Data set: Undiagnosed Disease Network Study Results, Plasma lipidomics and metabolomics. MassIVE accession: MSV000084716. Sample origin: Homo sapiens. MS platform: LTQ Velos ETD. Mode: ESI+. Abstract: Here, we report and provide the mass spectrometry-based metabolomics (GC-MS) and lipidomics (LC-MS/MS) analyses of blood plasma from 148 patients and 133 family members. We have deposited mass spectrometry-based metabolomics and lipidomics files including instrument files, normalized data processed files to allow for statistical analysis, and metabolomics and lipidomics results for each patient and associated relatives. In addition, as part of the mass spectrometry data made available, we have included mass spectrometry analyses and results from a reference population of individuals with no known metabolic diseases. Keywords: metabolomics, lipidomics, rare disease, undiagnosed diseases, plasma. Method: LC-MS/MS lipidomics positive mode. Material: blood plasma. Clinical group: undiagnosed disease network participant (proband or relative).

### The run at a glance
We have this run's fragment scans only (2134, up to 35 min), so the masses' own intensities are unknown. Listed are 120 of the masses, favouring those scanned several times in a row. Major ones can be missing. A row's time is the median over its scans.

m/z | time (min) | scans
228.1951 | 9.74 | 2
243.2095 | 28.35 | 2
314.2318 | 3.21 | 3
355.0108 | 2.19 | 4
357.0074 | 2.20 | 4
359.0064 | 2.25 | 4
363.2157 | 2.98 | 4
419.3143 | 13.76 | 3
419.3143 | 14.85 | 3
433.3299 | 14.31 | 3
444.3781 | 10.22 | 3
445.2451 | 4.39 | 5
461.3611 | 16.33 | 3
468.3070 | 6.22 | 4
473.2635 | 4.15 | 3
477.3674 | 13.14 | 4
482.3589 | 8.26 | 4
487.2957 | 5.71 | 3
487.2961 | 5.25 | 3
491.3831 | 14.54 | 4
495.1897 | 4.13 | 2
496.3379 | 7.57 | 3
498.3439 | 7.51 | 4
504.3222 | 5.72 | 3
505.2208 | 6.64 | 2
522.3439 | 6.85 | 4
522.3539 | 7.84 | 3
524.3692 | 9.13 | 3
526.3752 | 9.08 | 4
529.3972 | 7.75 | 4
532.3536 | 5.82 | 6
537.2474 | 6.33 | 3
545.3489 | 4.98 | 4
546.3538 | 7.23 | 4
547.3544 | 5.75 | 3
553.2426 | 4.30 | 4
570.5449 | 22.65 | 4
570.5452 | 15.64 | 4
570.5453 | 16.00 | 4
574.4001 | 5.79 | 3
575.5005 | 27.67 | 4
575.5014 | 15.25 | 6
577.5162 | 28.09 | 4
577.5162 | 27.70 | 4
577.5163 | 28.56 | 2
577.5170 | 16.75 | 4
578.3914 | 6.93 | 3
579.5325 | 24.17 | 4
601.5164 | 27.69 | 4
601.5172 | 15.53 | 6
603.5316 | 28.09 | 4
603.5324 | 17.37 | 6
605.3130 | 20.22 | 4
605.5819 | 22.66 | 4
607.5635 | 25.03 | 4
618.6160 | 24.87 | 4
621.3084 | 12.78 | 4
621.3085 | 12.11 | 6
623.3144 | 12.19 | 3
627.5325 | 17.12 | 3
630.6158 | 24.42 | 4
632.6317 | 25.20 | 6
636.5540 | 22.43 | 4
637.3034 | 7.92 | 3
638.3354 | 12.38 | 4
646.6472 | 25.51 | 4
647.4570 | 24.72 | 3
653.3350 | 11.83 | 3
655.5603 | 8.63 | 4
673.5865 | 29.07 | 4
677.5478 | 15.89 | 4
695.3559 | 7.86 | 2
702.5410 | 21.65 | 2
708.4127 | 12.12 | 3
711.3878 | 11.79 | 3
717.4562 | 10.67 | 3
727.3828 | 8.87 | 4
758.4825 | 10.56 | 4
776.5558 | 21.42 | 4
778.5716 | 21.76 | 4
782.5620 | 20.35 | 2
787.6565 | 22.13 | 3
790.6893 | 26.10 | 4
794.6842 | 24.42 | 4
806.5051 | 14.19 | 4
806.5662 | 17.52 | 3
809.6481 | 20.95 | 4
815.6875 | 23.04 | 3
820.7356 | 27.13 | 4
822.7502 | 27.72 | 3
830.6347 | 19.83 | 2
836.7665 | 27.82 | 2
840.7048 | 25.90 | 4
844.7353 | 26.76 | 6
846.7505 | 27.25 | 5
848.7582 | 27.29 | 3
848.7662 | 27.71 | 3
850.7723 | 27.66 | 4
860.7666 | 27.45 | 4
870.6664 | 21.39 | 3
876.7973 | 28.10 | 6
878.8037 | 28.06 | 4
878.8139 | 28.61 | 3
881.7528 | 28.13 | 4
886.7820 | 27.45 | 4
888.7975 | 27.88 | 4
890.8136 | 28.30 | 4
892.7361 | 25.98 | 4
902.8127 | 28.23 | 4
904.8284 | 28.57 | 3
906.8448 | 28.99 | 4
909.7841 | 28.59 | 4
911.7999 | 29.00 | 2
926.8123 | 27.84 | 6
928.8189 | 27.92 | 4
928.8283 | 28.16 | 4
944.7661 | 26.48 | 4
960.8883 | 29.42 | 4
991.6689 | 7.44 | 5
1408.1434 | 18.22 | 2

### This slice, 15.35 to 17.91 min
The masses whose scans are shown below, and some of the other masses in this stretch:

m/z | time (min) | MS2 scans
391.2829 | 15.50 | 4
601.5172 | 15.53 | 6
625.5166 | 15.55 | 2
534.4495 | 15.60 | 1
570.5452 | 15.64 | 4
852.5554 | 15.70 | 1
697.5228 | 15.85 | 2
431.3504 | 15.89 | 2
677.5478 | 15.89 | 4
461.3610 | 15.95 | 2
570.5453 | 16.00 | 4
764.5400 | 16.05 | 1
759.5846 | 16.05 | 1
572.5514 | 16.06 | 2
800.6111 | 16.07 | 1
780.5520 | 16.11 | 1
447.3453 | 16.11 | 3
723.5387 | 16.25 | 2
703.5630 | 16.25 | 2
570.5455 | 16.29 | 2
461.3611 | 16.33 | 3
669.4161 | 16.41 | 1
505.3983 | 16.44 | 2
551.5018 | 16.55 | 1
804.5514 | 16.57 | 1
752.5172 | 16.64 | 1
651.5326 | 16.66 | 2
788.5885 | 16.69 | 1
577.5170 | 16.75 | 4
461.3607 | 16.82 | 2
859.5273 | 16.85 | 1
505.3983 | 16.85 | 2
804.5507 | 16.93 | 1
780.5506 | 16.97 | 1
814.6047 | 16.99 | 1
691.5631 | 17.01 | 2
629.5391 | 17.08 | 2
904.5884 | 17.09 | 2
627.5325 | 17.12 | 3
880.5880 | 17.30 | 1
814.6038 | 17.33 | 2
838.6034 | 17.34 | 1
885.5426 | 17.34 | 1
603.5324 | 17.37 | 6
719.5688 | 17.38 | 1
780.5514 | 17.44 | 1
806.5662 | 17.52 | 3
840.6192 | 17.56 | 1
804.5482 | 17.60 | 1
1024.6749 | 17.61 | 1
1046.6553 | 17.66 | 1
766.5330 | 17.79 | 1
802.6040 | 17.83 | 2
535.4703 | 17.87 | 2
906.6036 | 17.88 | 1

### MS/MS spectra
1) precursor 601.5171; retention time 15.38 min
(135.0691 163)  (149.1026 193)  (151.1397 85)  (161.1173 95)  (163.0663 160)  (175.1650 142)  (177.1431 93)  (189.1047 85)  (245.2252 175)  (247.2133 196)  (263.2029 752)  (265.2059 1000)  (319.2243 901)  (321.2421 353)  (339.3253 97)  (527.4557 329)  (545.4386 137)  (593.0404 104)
Best ion formula, uncertain: C39H69O4+.

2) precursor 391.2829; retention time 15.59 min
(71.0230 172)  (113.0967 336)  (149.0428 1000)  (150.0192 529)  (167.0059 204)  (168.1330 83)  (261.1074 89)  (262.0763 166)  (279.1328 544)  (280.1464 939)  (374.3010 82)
Best ion formula, uncertain: C24H39O4+. A better scan would help confirm this. Some main peaks are unassigned, so the spectrum may be mixed.

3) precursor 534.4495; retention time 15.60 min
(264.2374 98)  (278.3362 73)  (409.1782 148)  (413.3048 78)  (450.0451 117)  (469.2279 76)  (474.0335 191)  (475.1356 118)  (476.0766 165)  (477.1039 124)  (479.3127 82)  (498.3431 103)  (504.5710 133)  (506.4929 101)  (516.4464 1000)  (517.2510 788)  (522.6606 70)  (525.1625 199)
Best ion formula, uncertain: C33H60NO4+. Some main peaks are unassigned, so the spectrum may be mixed.

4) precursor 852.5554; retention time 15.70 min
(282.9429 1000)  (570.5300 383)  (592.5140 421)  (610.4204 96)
Best ion formula, uncertain: C43H83NO13P+. Another ion of the same compound would help confirm this.

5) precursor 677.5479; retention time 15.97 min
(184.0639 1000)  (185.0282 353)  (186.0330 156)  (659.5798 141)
Best ion formula, uncertain: C37H76N2O6P+. What was isolated is the M+2 isotope of that ion. Estimated probability 0.73.

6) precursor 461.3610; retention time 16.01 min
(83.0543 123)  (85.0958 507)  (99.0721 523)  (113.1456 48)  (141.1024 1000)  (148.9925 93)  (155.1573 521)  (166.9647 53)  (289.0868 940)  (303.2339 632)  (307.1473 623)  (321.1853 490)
Best ion formula, uncertain: C29H49O4+. A better scan would help confirm this. Some main peaks are unassigned, so the spectrum may be mixed.

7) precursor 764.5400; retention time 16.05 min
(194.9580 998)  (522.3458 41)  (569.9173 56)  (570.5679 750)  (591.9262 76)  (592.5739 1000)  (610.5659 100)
Best ion formula, uncertain: C40H79NO10P+. A better scan would help confirm this.

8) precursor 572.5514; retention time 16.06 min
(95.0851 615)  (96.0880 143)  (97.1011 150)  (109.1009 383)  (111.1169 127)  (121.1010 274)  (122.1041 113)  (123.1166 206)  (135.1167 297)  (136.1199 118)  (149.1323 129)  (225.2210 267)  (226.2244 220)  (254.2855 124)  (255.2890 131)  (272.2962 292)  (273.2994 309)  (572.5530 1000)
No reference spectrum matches. No formula scored well. By mass alone: 149.1323 C11H17+, 135.1167 C10H15+, 123.1166 C9H15+, 121.1010 C9H13+, 111.1169 C8H15+, 109.1009 C8H13+, 97.1011 C7H13+, 95.0851 C7H11+.

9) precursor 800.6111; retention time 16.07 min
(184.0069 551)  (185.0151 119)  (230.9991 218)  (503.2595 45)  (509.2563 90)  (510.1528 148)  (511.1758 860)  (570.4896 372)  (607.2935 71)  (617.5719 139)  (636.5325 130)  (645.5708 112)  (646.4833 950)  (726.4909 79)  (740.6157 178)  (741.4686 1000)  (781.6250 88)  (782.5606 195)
Best ion formula, uncertain: C45H87NO8P+. A better scan would help confirm this.

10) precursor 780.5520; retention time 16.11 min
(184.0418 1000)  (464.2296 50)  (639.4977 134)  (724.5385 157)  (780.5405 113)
Best ion formula, uncertain: C44H79NO8P+. A better scan would help confirm this.

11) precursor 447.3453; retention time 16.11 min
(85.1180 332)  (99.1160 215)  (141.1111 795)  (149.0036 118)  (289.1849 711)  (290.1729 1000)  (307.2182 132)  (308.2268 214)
Best ion formula, uncertain: C28H47O4+. A better scan would help confirm this. Some main peaks are unassigned, so the spectrum may be mixed.

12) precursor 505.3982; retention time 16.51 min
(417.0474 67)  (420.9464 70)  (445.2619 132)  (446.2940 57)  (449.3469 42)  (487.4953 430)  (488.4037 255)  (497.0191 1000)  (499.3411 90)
Best ion formula, uncertain: C30H53N2O4+. A better scan would help confirm this. Some main peaks are unassigned, so the spectrum may be mixed.

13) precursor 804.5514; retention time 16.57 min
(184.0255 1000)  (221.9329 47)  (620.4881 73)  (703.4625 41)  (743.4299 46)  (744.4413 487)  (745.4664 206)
Best ion formula, uncertain: C46H79NO8P+. A better scan would help confirm this.

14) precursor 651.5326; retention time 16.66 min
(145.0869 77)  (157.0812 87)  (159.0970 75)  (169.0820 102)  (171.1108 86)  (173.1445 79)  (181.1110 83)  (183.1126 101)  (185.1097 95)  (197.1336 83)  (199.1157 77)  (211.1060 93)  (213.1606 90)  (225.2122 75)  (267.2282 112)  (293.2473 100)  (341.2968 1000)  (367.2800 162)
Ion formula C43H71O4+; adduct and structure open. A better scan would help confirm this. Some main peaks are unassigned, so the spectrum may be mixed.

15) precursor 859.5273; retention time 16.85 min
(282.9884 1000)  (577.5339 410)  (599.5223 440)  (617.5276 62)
Best ion formula, uncertain: C43H81NaO13P+. A better scan would help confirm this.

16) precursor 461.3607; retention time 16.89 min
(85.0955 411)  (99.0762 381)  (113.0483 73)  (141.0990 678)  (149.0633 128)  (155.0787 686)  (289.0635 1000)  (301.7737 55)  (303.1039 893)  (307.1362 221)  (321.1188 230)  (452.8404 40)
Best ion formula, uncertain: C29H49O4+. A better scan would help confirm this. Some main peaks are unassigned, so the spectrum may be mixed.

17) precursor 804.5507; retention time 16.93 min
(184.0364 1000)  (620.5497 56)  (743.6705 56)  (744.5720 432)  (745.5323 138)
C46H79NO8P+; most likely C46H78NO8P as [M+H]+. No structure assigned. Estimated probability 0.83. Class: Glycerophospholipids.
Peaks:
- 184.0364 = C4H11NO5P+

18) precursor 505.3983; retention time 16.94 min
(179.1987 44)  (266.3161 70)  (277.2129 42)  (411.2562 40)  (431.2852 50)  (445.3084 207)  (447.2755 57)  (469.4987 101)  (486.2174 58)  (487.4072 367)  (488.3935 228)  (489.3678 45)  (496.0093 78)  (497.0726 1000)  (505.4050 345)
Best ion formula, uncertain: C30H53N2O4+. A better scan would help confirm this. Some main peaks are unassigned, so the spectrum may be mixed.

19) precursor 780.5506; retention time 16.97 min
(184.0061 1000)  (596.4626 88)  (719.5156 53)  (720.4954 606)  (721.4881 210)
C44H79NO8P+; most likely C44H78NO8P as [M+H]+. No structure assigned. Estimated probability 0.82. Class: Glycerophospholipids.
Peaks:
- 720.4954 = C41H71NO7P+ (C3H8O lost)
- 596.4626 = C31H67NO7P+

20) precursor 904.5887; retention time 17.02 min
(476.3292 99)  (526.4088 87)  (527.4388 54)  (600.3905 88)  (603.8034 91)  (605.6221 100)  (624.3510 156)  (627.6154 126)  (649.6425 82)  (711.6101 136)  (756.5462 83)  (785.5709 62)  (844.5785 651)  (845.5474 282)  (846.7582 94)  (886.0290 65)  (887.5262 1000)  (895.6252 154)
Best ion formula, uncertain: C47H87NO13P+.

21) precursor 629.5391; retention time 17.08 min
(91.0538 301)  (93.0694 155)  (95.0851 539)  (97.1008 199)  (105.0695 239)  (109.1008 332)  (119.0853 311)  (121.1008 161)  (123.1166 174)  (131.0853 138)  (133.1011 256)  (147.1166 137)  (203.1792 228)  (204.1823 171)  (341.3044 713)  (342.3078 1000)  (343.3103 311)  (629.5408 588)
Best ion formula, uncertain: C41H71O4+. Estimated probability 0.86. Class: Glycerolipids. What was isolated is the M+2 isotope of that ion.

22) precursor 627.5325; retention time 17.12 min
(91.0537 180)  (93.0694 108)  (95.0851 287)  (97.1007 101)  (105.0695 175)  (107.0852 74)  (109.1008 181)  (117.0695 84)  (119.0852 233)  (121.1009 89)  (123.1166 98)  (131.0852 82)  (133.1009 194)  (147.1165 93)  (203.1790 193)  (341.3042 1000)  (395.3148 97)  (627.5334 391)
Best ion formula, uncertain: C41H71O4+.
Peaks:
- 627.5334 = precursor
- 395.3148 = C24H43O4+
- 341.3042 = C21H41O3+
- 203.1790 = C15H23+
- 147.1165 = C11H15+
- 133.1009 = C10H13+
- 131.0852 = C10H11+
- 123.1166 = C9H15+
- 121.1009 = C9H13+
- 119.0852 = C9H11+
- 117.0695 = C9H9+
- 109.1008 = C8H13+
- 107.0852 = C8H11+
- 105.0695 = C8H9+
- 97.1007 = C7H13+
- 95.0851 = C7H11+
- 93.0694 = C7H9+
- 91.0537 = C7H7+

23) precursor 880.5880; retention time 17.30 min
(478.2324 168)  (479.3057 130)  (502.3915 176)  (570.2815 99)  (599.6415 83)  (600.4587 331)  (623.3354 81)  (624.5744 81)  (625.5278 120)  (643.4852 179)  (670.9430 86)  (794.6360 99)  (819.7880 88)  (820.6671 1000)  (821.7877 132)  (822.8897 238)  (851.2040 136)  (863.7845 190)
Best ion formula, uncertain: C45H87NO13P+. A better scan would help confirm this.

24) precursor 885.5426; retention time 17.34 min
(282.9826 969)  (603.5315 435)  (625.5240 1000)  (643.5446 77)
Best ion formula, uncertain: C45H83NaO13P+. Another ion of the same compound would help confirm this. Estimated probability 0.73.
Peaks:
- 282.9826 = C5H9NaO10P+

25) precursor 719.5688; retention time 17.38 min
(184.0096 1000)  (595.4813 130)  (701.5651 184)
Best ion formula, uncertain: C39H80N2O7P+. A better scan would help confirm this.

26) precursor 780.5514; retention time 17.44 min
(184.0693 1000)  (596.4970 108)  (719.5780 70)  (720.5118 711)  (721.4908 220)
Best ion formula, uncertain: C44H79NO8P+.

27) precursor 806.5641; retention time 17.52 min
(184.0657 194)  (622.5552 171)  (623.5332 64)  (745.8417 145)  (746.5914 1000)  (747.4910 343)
Best ion formula, uncertain: C46H81NO8P+. A better scan would help confirm this.

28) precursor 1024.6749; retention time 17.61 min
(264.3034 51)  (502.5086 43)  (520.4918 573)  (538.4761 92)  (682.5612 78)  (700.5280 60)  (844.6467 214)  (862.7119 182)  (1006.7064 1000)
Best ion formula, uncertain: C52H98NO18+. A better scan would help confirm this. Some main peaks are unassigned, so the spectrum may be mixed.

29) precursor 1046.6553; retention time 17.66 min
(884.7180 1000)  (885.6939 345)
Best ion formula, uncertain: C52H97NNaO18+. A better scan would help confirm this.

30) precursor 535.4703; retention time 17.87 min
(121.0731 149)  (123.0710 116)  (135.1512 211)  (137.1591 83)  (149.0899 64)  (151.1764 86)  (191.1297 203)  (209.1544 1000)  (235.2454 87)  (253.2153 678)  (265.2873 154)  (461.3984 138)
Ion formula C34H63O4+; adduct and structure open. A better scan would help confirm this.

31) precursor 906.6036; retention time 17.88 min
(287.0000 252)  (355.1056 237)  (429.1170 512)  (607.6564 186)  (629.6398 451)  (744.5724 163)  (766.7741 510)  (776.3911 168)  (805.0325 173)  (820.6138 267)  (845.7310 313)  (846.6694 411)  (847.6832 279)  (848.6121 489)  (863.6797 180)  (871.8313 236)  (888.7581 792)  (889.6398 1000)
Best ion formula, uncertain: C47H89NO13P+.

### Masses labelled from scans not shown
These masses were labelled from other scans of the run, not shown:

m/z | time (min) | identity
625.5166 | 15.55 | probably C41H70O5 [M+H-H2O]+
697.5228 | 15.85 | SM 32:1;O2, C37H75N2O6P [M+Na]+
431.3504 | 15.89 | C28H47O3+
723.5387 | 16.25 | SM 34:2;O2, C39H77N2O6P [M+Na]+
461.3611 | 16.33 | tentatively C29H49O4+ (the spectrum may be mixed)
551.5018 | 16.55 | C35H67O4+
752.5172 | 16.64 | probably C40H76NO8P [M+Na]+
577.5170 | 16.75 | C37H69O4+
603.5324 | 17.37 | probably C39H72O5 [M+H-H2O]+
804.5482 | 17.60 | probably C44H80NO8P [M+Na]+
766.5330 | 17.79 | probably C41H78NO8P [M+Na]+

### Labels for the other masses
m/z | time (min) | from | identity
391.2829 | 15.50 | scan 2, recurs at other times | tentatively C24H39O4+ (the spectrum may be mixed) (perhaps background, or a peak's tail)
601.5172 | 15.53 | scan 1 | tentatively C39H69O4+
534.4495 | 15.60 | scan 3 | tentatively C33H60NO4+ (the spectrum may be mixed)
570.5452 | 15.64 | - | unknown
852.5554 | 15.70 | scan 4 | tentatively C43H83NO13P+
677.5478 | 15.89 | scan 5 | perhaps an isotope peak of C37H76N2O6P+
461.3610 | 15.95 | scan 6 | tentatively C29H49O4+ (the spectrum may be mixed)
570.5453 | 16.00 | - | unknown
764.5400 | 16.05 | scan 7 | tentatively C40H79NO10P+
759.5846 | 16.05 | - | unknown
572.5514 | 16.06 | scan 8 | unknown
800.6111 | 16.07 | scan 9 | tentatively C45H87NO8P+
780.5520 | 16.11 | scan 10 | tentatively C44H79NO8P+
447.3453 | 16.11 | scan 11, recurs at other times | tentatively C28H47O4+ (the spectrum may be mixed) (perhaps background, or a peak's tail)
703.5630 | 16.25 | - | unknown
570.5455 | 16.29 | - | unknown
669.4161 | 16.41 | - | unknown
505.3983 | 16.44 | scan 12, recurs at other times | tentatively C30H53N2O4+ (the spectrum may be mixed) (perhaps background, or a peak's tail)
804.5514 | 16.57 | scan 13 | tentatively C46H79NO8P+
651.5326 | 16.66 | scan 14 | probably C43H71O4+ (the spectrum may be mixed)
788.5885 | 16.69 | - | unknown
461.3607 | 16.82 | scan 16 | tentatively C29H49O4+ (the spectrum may be mixed)
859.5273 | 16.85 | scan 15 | tentatively C43H81NaO13P+
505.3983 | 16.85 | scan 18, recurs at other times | tentatively C30H53N2O4+ (the spectrum may be mixed) (perhaps background, or a peak's tail)
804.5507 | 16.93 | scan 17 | probably C46H78NO8P [M+H]+
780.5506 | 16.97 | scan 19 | probably C44H78NO8P [M+H]+
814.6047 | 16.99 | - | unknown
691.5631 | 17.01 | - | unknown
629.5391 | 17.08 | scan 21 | perhaps an isotope peak of C41H71O4+
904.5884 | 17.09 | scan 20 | tentatively C47H87NO13P+
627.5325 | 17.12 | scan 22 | tentatively C41H71O4+
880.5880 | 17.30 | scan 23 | tentatively C45H87NO13P+
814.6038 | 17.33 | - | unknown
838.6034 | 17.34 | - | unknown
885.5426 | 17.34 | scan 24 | tentatively C45H83NaO13P+
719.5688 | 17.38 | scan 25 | tentatively C39H80N2O7P+
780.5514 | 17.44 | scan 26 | tentatively C44H79NO8P+
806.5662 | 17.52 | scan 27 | tentatively C46H81NO8P+
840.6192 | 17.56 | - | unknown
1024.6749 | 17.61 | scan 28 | tentatively C52H98NO18+ (the spectrum may be mixed)
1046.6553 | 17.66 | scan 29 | tentatively C52H97NNaO18+
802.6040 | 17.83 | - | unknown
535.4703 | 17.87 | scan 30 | probably C34H63O4+
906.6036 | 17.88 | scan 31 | tentatively C47H89NO13P+